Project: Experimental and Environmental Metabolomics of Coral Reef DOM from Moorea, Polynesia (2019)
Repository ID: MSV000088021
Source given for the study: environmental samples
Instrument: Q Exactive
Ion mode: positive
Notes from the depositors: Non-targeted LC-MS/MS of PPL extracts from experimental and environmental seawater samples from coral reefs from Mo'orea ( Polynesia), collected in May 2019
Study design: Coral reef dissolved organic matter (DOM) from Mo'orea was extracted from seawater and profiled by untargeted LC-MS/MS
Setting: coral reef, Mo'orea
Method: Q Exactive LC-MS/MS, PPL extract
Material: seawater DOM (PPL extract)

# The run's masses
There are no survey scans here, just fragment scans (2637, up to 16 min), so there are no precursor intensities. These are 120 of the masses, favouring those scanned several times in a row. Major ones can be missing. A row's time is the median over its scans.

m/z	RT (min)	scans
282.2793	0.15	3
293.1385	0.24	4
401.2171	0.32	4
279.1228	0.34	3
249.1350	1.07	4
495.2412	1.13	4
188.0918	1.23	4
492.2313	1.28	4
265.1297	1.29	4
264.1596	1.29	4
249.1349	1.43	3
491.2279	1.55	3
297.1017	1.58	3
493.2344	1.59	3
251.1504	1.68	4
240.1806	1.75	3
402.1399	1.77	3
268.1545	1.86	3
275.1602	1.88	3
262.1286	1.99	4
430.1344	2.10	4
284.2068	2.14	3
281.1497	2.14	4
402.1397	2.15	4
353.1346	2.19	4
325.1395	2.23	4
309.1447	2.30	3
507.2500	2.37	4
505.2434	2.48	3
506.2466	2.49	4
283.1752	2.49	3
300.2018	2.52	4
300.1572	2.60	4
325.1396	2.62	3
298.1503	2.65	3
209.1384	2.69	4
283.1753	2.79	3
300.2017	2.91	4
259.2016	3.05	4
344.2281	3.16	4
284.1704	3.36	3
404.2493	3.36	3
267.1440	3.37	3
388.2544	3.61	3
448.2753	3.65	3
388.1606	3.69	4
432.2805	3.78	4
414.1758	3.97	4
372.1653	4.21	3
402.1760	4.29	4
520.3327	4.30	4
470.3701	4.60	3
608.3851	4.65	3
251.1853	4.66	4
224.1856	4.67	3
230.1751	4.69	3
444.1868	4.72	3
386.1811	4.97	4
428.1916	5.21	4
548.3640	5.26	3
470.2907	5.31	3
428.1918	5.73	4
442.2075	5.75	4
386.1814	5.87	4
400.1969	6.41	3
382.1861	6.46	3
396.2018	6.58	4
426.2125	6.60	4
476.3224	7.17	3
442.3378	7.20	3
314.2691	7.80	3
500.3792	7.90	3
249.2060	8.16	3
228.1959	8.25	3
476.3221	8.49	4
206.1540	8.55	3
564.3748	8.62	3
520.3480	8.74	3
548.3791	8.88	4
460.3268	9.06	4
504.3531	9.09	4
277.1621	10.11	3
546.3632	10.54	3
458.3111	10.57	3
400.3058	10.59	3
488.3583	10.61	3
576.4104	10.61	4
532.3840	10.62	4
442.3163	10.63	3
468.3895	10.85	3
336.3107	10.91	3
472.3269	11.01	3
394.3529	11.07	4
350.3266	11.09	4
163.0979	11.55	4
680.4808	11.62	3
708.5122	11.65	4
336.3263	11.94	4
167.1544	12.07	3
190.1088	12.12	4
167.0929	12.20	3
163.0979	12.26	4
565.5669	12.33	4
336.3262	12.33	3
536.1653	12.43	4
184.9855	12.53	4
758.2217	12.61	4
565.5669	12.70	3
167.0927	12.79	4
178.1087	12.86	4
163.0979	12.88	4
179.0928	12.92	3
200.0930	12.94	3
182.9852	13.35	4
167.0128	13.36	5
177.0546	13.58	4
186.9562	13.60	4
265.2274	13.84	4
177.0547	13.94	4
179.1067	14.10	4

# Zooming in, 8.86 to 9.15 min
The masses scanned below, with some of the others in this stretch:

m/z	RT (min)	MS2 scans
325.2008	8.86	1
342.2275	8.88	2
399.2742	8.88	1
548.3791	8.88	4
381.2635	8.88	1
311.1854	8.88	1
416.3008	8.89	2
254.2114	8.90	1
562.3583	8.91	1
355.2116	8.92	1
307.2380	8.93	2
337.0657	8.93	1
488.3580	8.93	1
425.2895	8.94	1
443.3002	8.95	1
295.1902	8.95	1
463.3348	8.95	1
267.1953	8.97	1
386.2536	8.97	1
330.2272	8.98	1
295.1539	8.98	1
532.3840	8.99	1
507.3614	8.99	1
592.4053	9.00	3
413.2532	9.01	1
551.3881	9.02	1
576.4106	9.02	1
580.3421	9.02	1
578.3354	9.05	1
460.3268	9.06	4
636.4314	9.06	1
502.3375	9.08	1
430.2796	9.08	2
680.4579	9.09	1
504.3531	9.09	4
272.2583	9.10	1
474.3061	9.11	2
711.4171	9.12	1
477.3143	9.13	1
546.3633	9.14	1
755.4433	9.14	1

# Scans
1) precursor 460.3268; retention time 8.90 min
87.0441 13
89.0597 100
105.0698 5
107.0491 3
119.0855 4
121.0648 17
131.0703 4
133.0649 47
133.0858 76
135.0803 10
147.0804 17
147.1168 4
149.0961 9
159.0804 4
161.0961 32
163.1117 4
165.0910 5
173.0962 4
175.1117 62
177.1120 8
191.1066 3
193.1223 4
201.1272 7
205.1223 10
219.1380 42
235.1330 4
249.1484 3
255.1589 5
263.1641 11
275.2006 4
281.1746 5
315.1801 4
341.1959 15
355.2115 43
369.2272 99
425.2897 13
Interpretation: Ion C24H46NO7+, likely [M+NH4]+ of C24H42O7; structure open. Class: Benzene and substituted derivatives.
Peak formulas, by exact mass: 87.0441 C4H7O2+ | 105.0698 C8H9+ | 119.0855 C9H11+ | 121.0648 C8H9O+ | 133.0649 C9H9O+ | 135.0803 C9H11O+ | 147.0804 C10H11O+ | 147.1168 C11H15+ | 149.0961 C10H13O+ | 159.0804 C11H11O+ | 161.0961 C11H13O+ | 165.0910 C10H13O2+ | 175.1117 C12H15O+ | 193.1223 C12H17O2+ | 201.1272 C14H17O+ | 205.1223 C13H17O2+ | 219.1380 C14H19O2+ | 255.1589 C14H23O4+ | 315.1801 C16H27O6+ (loss of C8H19NO) | 425.2897 C24H41O6+ (loss of H2O + NH3)

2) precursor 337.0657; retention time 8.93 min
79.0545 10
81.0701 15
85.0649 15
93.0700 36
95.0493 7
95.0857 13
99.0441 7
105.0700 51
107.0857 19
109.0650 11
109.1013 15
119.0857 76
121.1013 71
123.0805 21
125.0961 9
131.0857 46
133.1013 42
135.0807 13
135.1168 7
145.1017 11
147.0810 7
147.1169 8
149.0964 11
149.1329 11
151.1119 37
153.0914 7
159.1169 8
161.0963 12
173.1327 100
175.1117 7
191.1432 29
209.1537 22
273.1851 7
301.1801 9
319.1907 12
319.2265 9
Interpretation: Small ions: 135.1168 C10H15+, 135.0807 C9H11O+, 133.1013 C10H13+, 131.0857 C10H11+, 125.0961 C8H13O+, 123.0805 C8H11O+, 121.1013 C9H13+, 119.0857 C9H11+, 109.1013 C8H13+, 109.0650 C7H9O+, 107.0857 C8H11+, 105.0700 C8H9+, 99.0441 C5H7O2+, 95.0857 C7H11+, 95.0493 C6H7O+, 93.0700 C7H9+, 85.0649 C5H9O+, 81.0701 C6H9+, 79.0545 C6H7+. Formula: undetermined. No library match.

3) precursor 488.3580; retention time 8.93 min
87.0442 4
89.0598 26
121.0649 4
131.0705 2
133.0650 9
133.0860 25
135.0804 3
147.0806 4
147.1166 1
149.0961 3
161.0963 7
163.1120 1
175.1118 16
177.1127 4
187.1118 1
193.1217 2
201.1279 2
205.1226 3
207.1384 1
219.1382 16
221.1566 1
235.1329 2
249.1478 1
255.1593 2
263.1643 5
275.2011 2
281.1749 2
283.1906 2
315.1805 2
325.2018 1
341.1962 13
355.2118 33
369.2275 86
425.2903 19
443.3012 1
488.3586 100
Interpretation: Small ions: 133.0860 C6H13O3+, 89.0598 C4H9O2+. Commonly read as 133.0860 (polyethylene glycol unit), 89.0598 (polyethylene glycol unit), though other structures fit. Candidate ion formulas, none certain: C26H50NO7+ 0.15. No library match.

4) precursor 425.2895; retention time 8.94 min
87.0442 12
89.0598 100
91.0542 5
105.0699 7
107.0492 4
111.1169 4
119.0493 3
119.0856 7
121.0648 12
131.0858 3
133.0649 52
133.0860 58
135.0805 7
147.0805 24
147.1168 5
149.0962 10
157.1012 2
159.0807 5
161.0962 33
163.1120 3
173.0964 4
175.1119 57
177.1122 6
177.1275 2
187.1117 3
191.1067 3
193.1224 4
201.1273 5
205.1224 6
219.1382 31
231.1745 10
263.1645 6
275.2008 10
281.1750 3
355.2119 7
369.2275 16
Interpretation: Ion C24H41O6+, likely [M+H]+ of C24H40O6; structure open.
Peak formulas, by exact mass: 87.0442 C4H7O2+ | 91.0542 C7H7+ | 105.0699 C8H9+ | 107.0492 C7H7O+ | 111.1169 C8H15+ | 119.0856 C9H11+ | 121.0648 C8H9O+ | 133.0649 C9H9O+ | 135.0805 C9H11O+ | 147.0805 C10H11O+ | 147.1168 C11H15+ | 149.0962 C10H13O+ | 159.0807 C11H11O+ | 161.0962 C11H13O+ | 173.0964 C12H13O+ | 175.1119 C12H15O+ | 193.1224 C12H17O2+ | 201.1273 C14H17O+ | 205.1224 C13H17O2+ | 219.1382 C14H19O2+ | 231.1745 C16H23O+ (loss of C8H18O5) | 263.1645 C16H23O3+ (loss of C8H18O3) | 275.2008 C18H27O2+ (loss of C6H14O4) | 355.2119 C19H31O6+ (loss of C5H10) | 369.2275 C20H33O6+ (loss of C4H8)

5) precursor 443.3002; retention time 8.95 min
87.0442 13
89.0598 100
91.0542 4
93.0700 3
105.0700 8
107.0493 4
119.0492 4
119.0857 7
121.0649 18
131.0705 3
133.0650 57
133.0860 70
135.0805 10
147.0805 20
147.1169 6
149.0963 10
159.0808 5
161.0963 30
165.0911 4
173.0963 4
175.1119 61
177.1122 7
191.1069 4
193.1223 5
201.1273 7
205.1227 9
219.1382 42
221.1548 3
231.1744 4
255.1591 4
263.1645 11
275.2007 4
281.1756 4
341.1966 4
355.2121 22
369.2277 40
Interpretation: Ion C24H43O7+, likely [M+H]+ of C24H42O7; structure open.
Peak formulas, by exact mass: 87.0442 C4H7O2+ | 91.0542 C7H7+ | 105.0700 C8H9+ | 119.0857 C9H11+ | 121.0649 C8H9O+ | 133.0650 C9H9O+ | 135.0805 C9H11O+ | 147.0805 C10H11O+ | 147.1169 C11H15+ | 149.0963 C10H13O+ | 159.0808 C11H11O+ | 161.0963 C11H13O+ | 175.1119 C12H15O+ | 191.1069 C12H15O2+ | 193.1223 C12H17O2+ | 201.1273 C14H17O+ | 205.1227 C13H17O2+ | 219.1382 C14H19O2+ | 281.1756 C16H25O4+ (loss of C8H18O3) | 355.2121 C19H31O6+ (loss of C5H12O) | 369.2277 C20H33O6+ (loss of C4H10O)

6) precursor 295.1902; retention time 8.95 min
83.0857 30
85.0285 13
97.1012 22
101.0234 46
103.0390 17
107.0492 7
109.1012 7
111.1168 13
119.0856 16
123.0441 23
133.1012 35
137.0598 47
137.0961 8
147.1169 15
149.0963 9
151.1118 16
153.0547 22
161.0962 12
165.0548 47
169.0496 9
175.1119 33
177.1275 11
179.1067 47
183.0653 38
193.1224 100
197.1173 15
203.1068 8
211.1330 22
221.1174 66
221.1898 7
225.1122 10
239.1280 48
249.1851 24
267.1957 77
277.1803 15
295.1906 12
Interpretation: Composition C17H27O4+; not identified further.
Peak formulas, by exact mass: 83.0857 C6H11+ | 85.0285 C4H5O2+ | 97.1012 C7H13+ (loss of C10H14O4) | 101.0234 C4H5O3+ (loss of C13H22O) | 103.0390 C4H7O3+ (loss of C13H20O) | 107.0492 C7H7O+ (loss of C10H20O3) | 109.1012 C8H13+ (loss of C9H14O4) | 111.1168 C8H15+ (loss of C9H12O4) | 119.0856 C9H11+ (loss of C8H16O4) | 123.0441 C7H7O2+ (loss of C10H20O2) | 133.1012 C10H13+ (loss of C7H14O4) | 137.0598 C8H9O2+ (loss of C9H18O2) | 137.0961 C9H13O+ (loss of C8H14O3) | 147.1169 C11H15+ (loss of C6H12O4) | 149.0963 C10H13O+ (loss of C7H14O3) | 151.1118 C10H15O+ (loss of C7H12O3) | 153.0547 C8H9O3+ (loss of C9H18O) | 161.0962 C11H13O+ (loss of C6H14O3) | 165.0548 C9H9O3+ (loss of C8H18O) | 169.0496 C8H9O4+ (loss of C9H18) | 175.1119 C12H15O+ (loss of C5H12O3) | 177.1275 C12H17O+ (loss of C5H10O3) | 179.1067 C11H15O2+ (loss of C6H12O2) | 183.0653 C9H11O4+ (loss of C8H16) | 193.1224 C12H17O2+ (loss of C5H10O2) | 197.1173 C11H17O3+ (loss of C6H10O) | 211.1330 C12H19O3+ (loss of C5H8O) | 221.1174 C13H17O3+ (loss of C4H10O) | 221.1898 C15H25O+ (loss of C2H2O3) | 225.1122 C12H17O4+ (loss of C5H10) | 239.1280 C13H19O4+ (loss of C4H8) | 249.1851 C16H25O2+ (loss of CH2O2) | 267.1957 C16H27O3+ (loss of CO) | 277.1803 C17H25O3+ (loss of H2O) | 295.1906 C17H27O4+ precursor

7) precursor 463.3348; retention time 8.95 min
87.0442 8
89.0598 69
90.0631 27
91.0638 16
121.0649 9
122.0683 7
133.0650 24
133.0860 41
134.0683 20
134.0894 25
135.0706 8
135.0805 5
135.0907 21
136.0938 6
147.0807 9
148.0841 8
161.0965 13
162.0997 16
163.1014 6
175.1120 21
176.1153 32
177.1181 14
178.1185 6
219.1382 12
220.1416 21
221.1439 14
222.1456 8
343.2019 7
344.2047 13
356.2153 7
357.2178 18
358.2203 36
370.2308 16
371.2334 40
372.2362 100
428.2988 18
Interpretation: Precursor loses H2O + NH3 to 428.2988. Small ions: 135.0805 C9H11O+, 133.0860 C6H13O3+, 121.0649 C8H9O+, 89.0598 C4H9O2+, 87.0442 C4H7O2+. Commonly read as 133.0860 (polyethylene glycol unit), 89.0598 (polyethylene glycol unit), though other structures fit. Formula: undetermined. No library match.

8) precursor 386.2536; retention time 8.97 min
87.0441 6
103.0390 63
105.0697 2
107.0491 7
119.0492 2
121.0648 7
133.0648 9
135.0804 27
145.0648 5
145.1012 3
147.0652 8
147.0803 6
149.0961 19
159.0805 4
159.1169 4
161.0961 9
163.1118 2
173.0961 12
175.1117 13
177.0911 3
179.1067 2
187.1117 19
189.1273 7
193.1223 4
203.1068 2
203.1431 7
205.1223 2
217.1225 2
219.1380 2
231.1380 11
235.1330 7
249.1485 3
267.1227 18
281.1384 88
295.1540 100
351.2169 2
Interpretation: Best ion formula, uncertain: C20H36NO6+. Some main peaks are unassigned, so the spectrum may be mixed.

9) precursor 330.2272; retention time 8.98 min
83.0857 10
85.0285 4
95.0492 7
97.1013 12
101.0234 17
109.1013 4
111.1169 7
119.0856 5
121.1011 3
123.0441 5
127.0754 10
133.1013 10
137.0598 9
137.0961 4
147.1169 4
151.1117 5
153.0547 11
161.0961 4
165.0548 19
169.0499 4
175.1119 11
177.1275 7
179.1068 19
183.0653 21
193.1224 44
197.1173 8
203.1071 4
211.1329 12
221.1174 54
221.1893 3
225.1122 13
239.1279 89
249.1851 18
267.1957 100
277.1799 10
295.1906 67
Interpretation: Ion C17H32NO5+, likely [M+NH4]+ of C17H28O5; structure open.
Peak formulas, by exact mass: 83.0857 C6H11+ | 85.0285 C4H5O2+ | 95.0492 C6H7O+ | 97.1013 C7H13+ | 101.0234 C4H5O3+ | 111.1169 C8H15+ | 119.0856 C9H11+ | 123.0441 C7H7O2+ | 127.0754 C7H11O2+ | 133.1013 C10H13+ | 137.0598 C8H9O2+ | 147.1169 C11H15+ | 151.1117 C10H15O+ (loss of C7H17NO4) | 153.0547 C8H9O3+ | 161.0961 C11H13O+ | 165.0548 C9H9O3+ | 169.0499 C8H9O4+ | 175.1119 C12H15O+ | 177.1275 C12H17O+ | 179.1068 C11H15O2+ | 197.1173 C11H17O3+ (loss of C6H15NO2) | 211.1329 C12H19O3+ (loss of C5H13NO2) | 249.1851 C16H25O2+ | 267.1957 C16H27O3+ (loss of CH5NO2) | 277.1799 C17H25O3+ (loss of 2 H2O + NH3) | 295.1906 C17H27O4+ (loss of H2O + NH3)

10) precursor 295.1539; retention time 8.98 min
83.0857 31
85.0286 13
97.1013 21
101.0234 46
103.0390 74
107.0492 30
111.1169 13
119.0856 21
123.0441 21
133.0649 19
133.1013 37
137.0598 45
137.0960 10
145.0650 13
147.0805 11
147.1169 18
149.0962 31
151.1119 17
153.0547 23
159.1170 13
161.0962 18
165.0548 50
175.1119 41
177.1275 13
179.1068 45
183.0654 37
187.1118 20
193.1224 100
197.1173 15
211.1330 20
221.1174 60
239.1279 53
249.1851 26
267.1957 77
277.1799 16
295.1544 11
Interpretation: Best ion formula, uncertain: C16H23O5+.
Peak formulas, by exact mass: 83.0857 C6H11+ | 85.0286 C4H5O2+ | 97.1013 C7H13+ (loss of C9H10O5) | 101.0234 C4H5O3+ (loss of C12H18O2) | 103.0390 C4H7O3+ (loss of C12H16O2) | 107.0492 C7H7O+ (loss of C9H16O4) | 111.1169 C8H15+ (loss of C8H8O5) | 119.0856 C9H11+ (loss of C7H12O5) | 123.0441 C7H7O2+ (loss of C9H16O3) | 133.0649 C9H9O+ (loss of C7H14O4) | 133.1013 C10H13+ (loss of C6H10O5) | 137.0598 C8H9O2+ (loss of C8H14O3) | 137.0960 C9H13O+ (loss of C7H10O4) | 145.0650 C10H9O+ (loss of C6H14O4) | 147.0805 C10H11O+ (loss of C6H12O4) | 147.1169 C11H15+ (loss of C5H8O5) | 149.0962 C10H13O+ (loss of C6H10O4) | 151.1119 C10H15O+ (loss of C6H8O4) | 153.0547 C8H9O3+ (loss of C8H14O2) | 159.1170 C12H15+ (loss of C4H8O5) | 161.0962 C11H13O+ (loss of C5H10O4) | 165.0548 C9H9O3+ (loss of C7H14O2) | 175.1119 C12H15O+ (loss of C4H8O4) | 177.1275 C12H17O+ (loss of C4H6O4) | 179.1068 C11H15O2+ (loss of C5H8O3) | 183.0654 C9H11O4+ (loss of C7H12O) | 187.1118 C13H15O+ (loss of C3H8O4) | 193.1224 C12H17O2+ (loss of C4H6O3) | 197.1173 C11H17O3+ (loss of C5H6O2) | 211.1330 C12H19O3+ (loss of C4H4O2) | 221.1174 C13H17O3+ (loss of C3H6O2) | 239.1279 C13H19O4+ (loss of C3H4O) | 295.1544 C16H23O5+ precursor

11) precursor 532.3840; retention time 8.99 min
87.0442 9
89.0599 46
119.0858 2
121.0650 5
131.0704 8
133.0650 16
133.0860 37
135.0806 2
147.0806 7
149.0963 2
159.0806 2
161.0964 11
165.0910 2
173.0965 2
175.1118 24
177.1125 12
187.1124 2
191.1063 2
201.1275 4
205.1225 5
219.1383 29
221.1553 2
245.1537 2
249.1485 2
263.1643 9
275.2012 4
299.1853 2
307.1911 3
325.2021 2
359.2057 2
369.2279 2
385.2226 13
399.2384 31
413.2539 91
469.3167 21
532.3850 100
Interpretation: Small ions: 133.0860 C6H13O3+, 131.0704 C6H11O3+, 121.0650 C8H9O+, 89.0599 C4H9O2+, 87.0442 C4H7O2+. Commonly read as 133.0860 (polyethylene glycol unit), 89.0599 (polyethylene glycol unit), though other structures fit. Formula: undetermined. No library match.

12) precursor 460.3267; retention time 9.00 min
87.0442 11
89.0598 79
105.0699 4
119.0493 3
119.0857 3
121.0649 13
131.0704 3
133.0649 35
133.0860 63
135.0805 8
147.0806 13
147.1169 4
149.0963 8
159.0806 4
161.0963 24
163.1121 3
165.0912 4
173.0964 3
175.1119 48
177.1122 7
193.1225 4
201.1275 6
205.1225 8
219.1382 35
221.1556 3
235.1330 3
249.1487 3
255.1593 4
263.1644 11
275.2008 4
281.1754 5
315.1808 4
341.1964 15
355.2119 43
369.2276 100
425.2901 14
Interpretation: Ion C24H46NO7+, likely [M+NH4]+ of C24H42O7; structure open. Class: Benzene and substituted derivatives.
Peak formulas, by exact mass: 87.0442 C4H7O2+ | 121.0649 C8H9O+ | 133.0649 C9H9O+ | 135.0805 C9H11O+ | 147.0806 C10H11O+ | 149.0963 C10H13O+ | 161.0963 C11H13O+ | 175.1119 C12H15O+ | 193.1225 C12H17O2+ | 201.1275 C14H17O+ | 205.1225 C13H17O2+ | 219.1382 C14H19O2+ | 255.1593 C14H23O4+ | 425.2901 C24H41O6+ (loss of H2O + NH3)

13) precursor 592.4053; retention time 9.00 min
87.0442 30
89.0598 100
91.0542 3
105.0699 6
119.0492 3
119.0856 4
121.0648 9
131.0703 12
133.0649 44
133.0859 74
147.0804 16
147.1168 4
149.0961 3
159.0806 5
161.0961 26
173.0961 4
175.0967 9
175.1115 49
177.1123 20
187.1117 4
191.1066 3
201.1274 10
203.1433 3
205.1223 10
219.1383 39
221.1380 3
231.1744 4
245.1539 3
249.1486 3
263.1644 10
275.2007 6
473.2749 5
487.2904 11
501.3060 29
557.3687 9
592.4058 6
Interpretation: Ion C30H58NO10+, likely [M+NH4]+ of C30H54O10; structure open.
Peak formulas, by exact mass: 87.0442 C4H7O2+ | 89.0598 C4H9O2+ | 105.0699 C8H9+ | 119.0856 C9H11+ | 121.0648 C8H9O+ | 131.0703 C6H11O3+ | 133.0649 C9H9O+ | 133.0859 C6H13O3+ | 147.0804 C10H11O+ | 147.1168 C11H15+ | 159.0806 C11H11O+ | 161.0961 C11H13O+ | 173.0961 C12H13O+ | 175.0967 C8H15O4+ | 175.1115 C12H15O+ | 177.1123 C8H17O4+ | 201.1274 C14H17O+ | 205.1223 C13H17O2+ | 219.1383 C14H19O2+ | 263.1644 C16H23O3+ | 275.2007 C18H27O2+ | 557.3687 C30H53O9+ (loss of H2O + NH3) | 592.4058 C30H58NO10+ precursor

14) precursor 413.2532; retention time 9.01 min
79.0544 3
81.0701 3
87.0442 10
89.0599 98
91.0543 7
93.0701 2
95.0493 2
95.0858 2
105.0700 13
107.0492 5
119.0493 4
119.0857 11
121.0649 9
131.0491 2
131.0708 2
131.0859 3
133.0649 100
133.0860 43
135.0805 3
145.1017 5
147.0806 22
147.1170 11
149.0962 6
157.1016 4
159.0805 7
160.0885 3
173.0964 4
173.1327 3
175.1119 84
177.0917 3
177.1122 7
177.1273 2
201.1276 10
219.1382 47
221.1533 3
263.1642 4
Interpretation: Best ion formula, uncertain: C22H37O7+.
Peak formulas, by exact mass: 87.0442 C4H7O2+ | 89.0599 C4H9O2+ | 91.0543 C7H7+ | 105.0700 C8H9+ | 107.0492 C7H7O+ | 119.0493 C8H7O+ | 119.0857 C9H11+ | 121.0649 C8H9O+ | 133.0649 C9H9O+ | 133.0860 C6H13O3+ | 145.1017 C11H13+ | 147.0806 C10H11O+ | 147.1170 C11H15+ | 149.0962 C10H13O+ | 159.0805 C11H11O+ | 173.0964 C12H13O+ | 175.1119 C12H15O+ | 177.1122 C8H17O4+ | 201.1276 C14H17O+ | 219.1382 C14H19O2+ (loss of C8H18O5) | 263.1642 C16H23O3+ (loss of C6H14O4)

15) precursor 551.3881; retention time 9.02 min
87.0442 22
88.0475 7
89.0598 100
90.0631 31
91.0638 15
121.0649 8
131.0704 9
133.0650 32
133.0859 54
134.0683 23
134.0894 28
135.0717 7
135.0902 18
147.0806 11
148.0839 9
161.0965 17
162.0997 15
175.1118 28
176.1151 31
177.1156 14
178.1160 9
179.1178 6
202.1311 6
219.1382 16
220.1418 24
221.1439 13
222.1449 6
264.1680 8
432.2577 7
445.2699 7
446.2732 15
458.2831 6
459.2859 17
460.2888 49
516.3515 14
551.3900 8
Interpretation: Precursor loses H2O + NH3 to 516.3515. Small ions: 133.0859 C6H13O3+, 131.0704 C6H11O3+, 121.0649 C8H9O+, 89.0598 C4H9O2+, 87.0442 C4H7O2+. Commonly read as 133.0859 (polyethylene glycol unit), 89.0598 (polyethylene glycol unit), though other structures fit. Formula: undetermined. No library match.

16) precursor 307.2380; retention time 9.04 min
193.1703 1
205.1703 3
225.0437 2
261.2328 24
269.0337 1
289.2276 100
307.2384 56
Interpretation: Composition C18H31N2O2+; not identified further.
Peak formulas, by exact mass: 261.2328 C17H29N2+ (loss of CH2O2) | 289.2276 C18H29N2O+ (loss of H2O) | 307.2384 C18H31N2O2+ precursor

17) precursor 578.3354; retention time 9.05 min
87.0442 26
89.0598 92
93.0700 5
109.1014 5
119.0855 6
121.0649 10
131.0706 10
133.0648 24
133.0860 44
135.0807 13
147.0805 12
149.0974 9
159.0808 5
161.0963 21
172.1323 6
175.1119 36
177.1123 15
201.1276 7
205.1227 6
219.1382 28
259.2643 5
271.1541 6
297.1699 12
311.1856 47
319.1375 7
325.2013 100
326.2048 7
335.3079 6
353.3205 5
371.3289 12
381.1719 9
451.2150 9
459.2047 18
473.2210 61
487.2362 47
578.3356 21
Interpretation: Small ions: 135.0807 C9H11O+, 133.0860 C6H13O3+, 131.0706 C6H11O3+, 121.0649 C8H9O+, 119.0855 C9H11+, 109.1014 C8H13+, 89.0598 C4H9O2+, 87.0442 C4H7O2+. Commonly read as 133.0860 (polyethylene glycol unit), 89.0598 (polyethylene glycol unit), though other structures fit. Formula: undetermined. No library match.

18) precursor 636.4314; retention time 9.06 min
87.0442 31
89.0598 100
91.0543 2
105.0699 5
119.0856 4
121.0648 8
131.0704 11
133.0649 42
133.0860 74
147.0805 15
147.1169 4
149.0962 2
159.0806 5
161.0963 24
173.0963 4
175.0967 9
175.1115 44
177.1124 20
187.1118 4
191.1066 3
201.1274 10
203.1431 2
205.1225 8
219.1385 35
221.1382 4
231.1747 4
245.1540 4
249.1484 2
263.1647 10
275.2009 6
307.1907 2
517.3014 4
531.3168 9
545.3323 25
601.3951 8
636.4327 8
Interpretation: Ion C32H62NO11+, likely [M+NH4]+ of C32H58O11; structure open.
Peak formulas, by exact mass: 87.0442 C4H7O2+ | 89.0598 C4H9O2+ | 105.0699 C8H9+ | 121.0648 C8H9O+ | 131.0704 C6H11O3+ | 133.0649 C9H9O+ | 133.0860 C6H13O3+ | 147.0805 C10H11O+ | 159.0806 C11H11O+ | 161.0963 C11H13O+ | 175.0967 C8H15O4+ | 175.1115 C12H15O+ | 177.1124 C8H17O4+ | 187.1118 C13H15O+ | 201.1274 C14H17O+ | 205.1225 C13H17O2+ | 219.1385 C14H19O2+ | 231.1747 C16H23O+ | 263.1647 C16H23O3+ | 275.2009 C18H27O2+ | 601.3951 C32H57O10+ (loss of H2O + NH3) | 636.4327 C32H62NO11+ precursor

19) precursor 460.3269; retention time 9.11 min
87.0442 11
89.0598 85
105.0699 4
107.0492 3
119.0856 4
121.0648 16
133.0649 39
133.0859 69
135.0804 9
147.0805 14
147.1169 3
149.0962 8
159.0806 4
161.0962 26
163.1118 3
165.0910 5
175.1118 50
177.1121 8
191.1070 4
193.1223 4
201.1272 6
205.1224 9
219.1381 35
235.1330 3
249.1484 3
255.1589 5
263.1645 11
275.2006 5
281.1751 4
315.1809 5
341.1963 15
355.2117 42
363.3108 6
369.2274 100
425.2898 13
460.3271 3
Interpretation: Ion C24H46NO7+, likely [M+NH4]+ of C24H42O7; structure open. Class: Benzene and substituted derivatives.
Peak formulas, by exact mass: 87.0442 C4H7O2+ | 105.0699 C8H9+ | 119.0856 C9H11+ | 121.0648 C8H9O+ | 133.0649 C9H9O+ | 135.0804 C9H11O+ | 147.0805 C10H11O+ | 149.0962 C10H13O+ | 159.0806 C11H11O+ | 161.0962 C11H13O+ | 165.0910 C10H13O2+ | 175.1118 C12H15O+ | 193.1223 C12H17O2+ | 201.1272 C14H17O+ | 205.1224 C13H17O2+ | 219.1381 C14H19O2+ | 255.1589 C14H23O4+ | 315.1809 C16H27O6+ (loss of C8H19NO) | 363.3108 C20H43O5+ (loss of C4H3NO2) | 425.2898 C24H41O6+ (loss of H2O + NH3) | 460.3271 C24H46NO7+ precursor

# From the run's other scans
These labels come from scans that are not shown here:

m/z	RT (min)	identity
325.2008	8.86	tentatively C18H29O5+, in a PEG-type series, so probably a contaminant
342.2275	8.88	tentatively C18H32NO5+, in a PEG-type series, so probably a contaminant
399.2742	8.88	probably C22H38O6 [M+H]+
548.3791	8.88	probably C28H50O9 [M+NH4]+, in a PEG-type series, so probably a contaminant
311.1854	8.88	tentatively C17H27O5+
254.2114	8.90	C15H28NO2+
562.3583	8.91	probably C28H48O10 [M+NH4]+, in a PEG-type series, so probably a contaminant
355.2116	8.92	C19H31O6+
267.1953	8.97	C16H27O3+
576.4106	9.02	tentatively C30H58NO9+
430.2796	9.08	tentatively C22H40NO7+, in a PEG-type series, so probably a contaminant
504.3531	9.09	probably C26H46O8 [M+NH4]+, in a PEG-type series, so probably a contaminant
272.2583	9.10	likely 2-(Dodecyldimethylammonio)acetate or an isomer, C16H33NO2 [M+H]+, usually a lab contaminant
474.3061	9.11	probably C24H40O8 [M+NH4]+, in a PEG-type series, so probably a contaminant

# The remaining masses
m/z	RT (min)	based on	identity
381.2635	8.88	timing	probably [M+H-H2O]+ of the molecule that gives 399.2742 (C22H38O6)
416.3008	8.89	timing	probably [M+NH4]+ of the molecule that gives 399.2742 (C22H38O6)
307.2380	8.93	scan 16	C18H31N2O2+
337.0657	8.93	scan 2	not assigned
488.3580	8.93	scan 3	not assigned
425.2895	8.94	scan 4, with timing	probably [M+H-H2O]+ of the molecule that gives 443.3002 (C24H42O7)
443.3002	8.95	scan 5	probably C24H42O7 [M+H]+
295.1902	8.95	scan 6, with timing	probably [M+H-H2O]+ of the molecule that gives 330.2272 (C17H28O5)
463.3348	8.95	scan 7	not assigned
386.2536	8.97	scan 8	tentatively C20H36NO6+ (the spectrum may be mixed), in a PEG-type series, so probably a contaminant
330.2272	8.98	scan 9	probably C17H28O5 [M+NH4]+
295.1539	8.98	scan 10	tentatively C16H23O5+
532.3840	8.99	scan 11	not assigned
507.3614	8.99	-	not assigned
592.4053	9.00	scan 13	probably C30H54O10 [M+NH4]+, in a PEG-type series, so probably a contaminant
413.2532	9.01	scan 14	tentatively C22H37O7+, in a PEG-type series, so probably a contaminant
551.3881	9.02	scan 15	not assigned
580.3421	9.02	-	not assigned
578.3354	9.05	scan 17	not assigned
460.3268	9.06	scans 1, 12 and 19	probably C24H42O7 [M+NH4]+, in a PEG-type series, so probably a contaminant
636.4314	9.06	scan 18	probably C32H58O11 [M+NH4]+, in a PEG-type series, so probably a contaminant
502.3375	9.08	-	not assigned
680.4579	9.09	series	likely a PEG-type polymer or detergent, in a series with steps of C2H4O
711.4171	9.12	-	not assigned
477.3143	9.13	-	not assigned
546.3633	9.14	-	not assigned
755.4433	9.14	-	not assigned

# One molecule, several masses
- At 8.88 min, 3 masses probably come from one molecule, C22H38O6: 399.2742 [M+H]+, 416.3008 [M+NH4]+ and 381.2635 [M+H-H2O]+.
- At 8.95 min, 2 masses probably come from one molecule, C24H42O7: 443.3002 [M+H]+ and 425.2895 [M+H-H2O]+.
- At 8.98 min, 2 masses probably come from one molecule, C17H28O5: 330.2272 [M+NH4]+ and 295.1902 [M+H-H2O]+.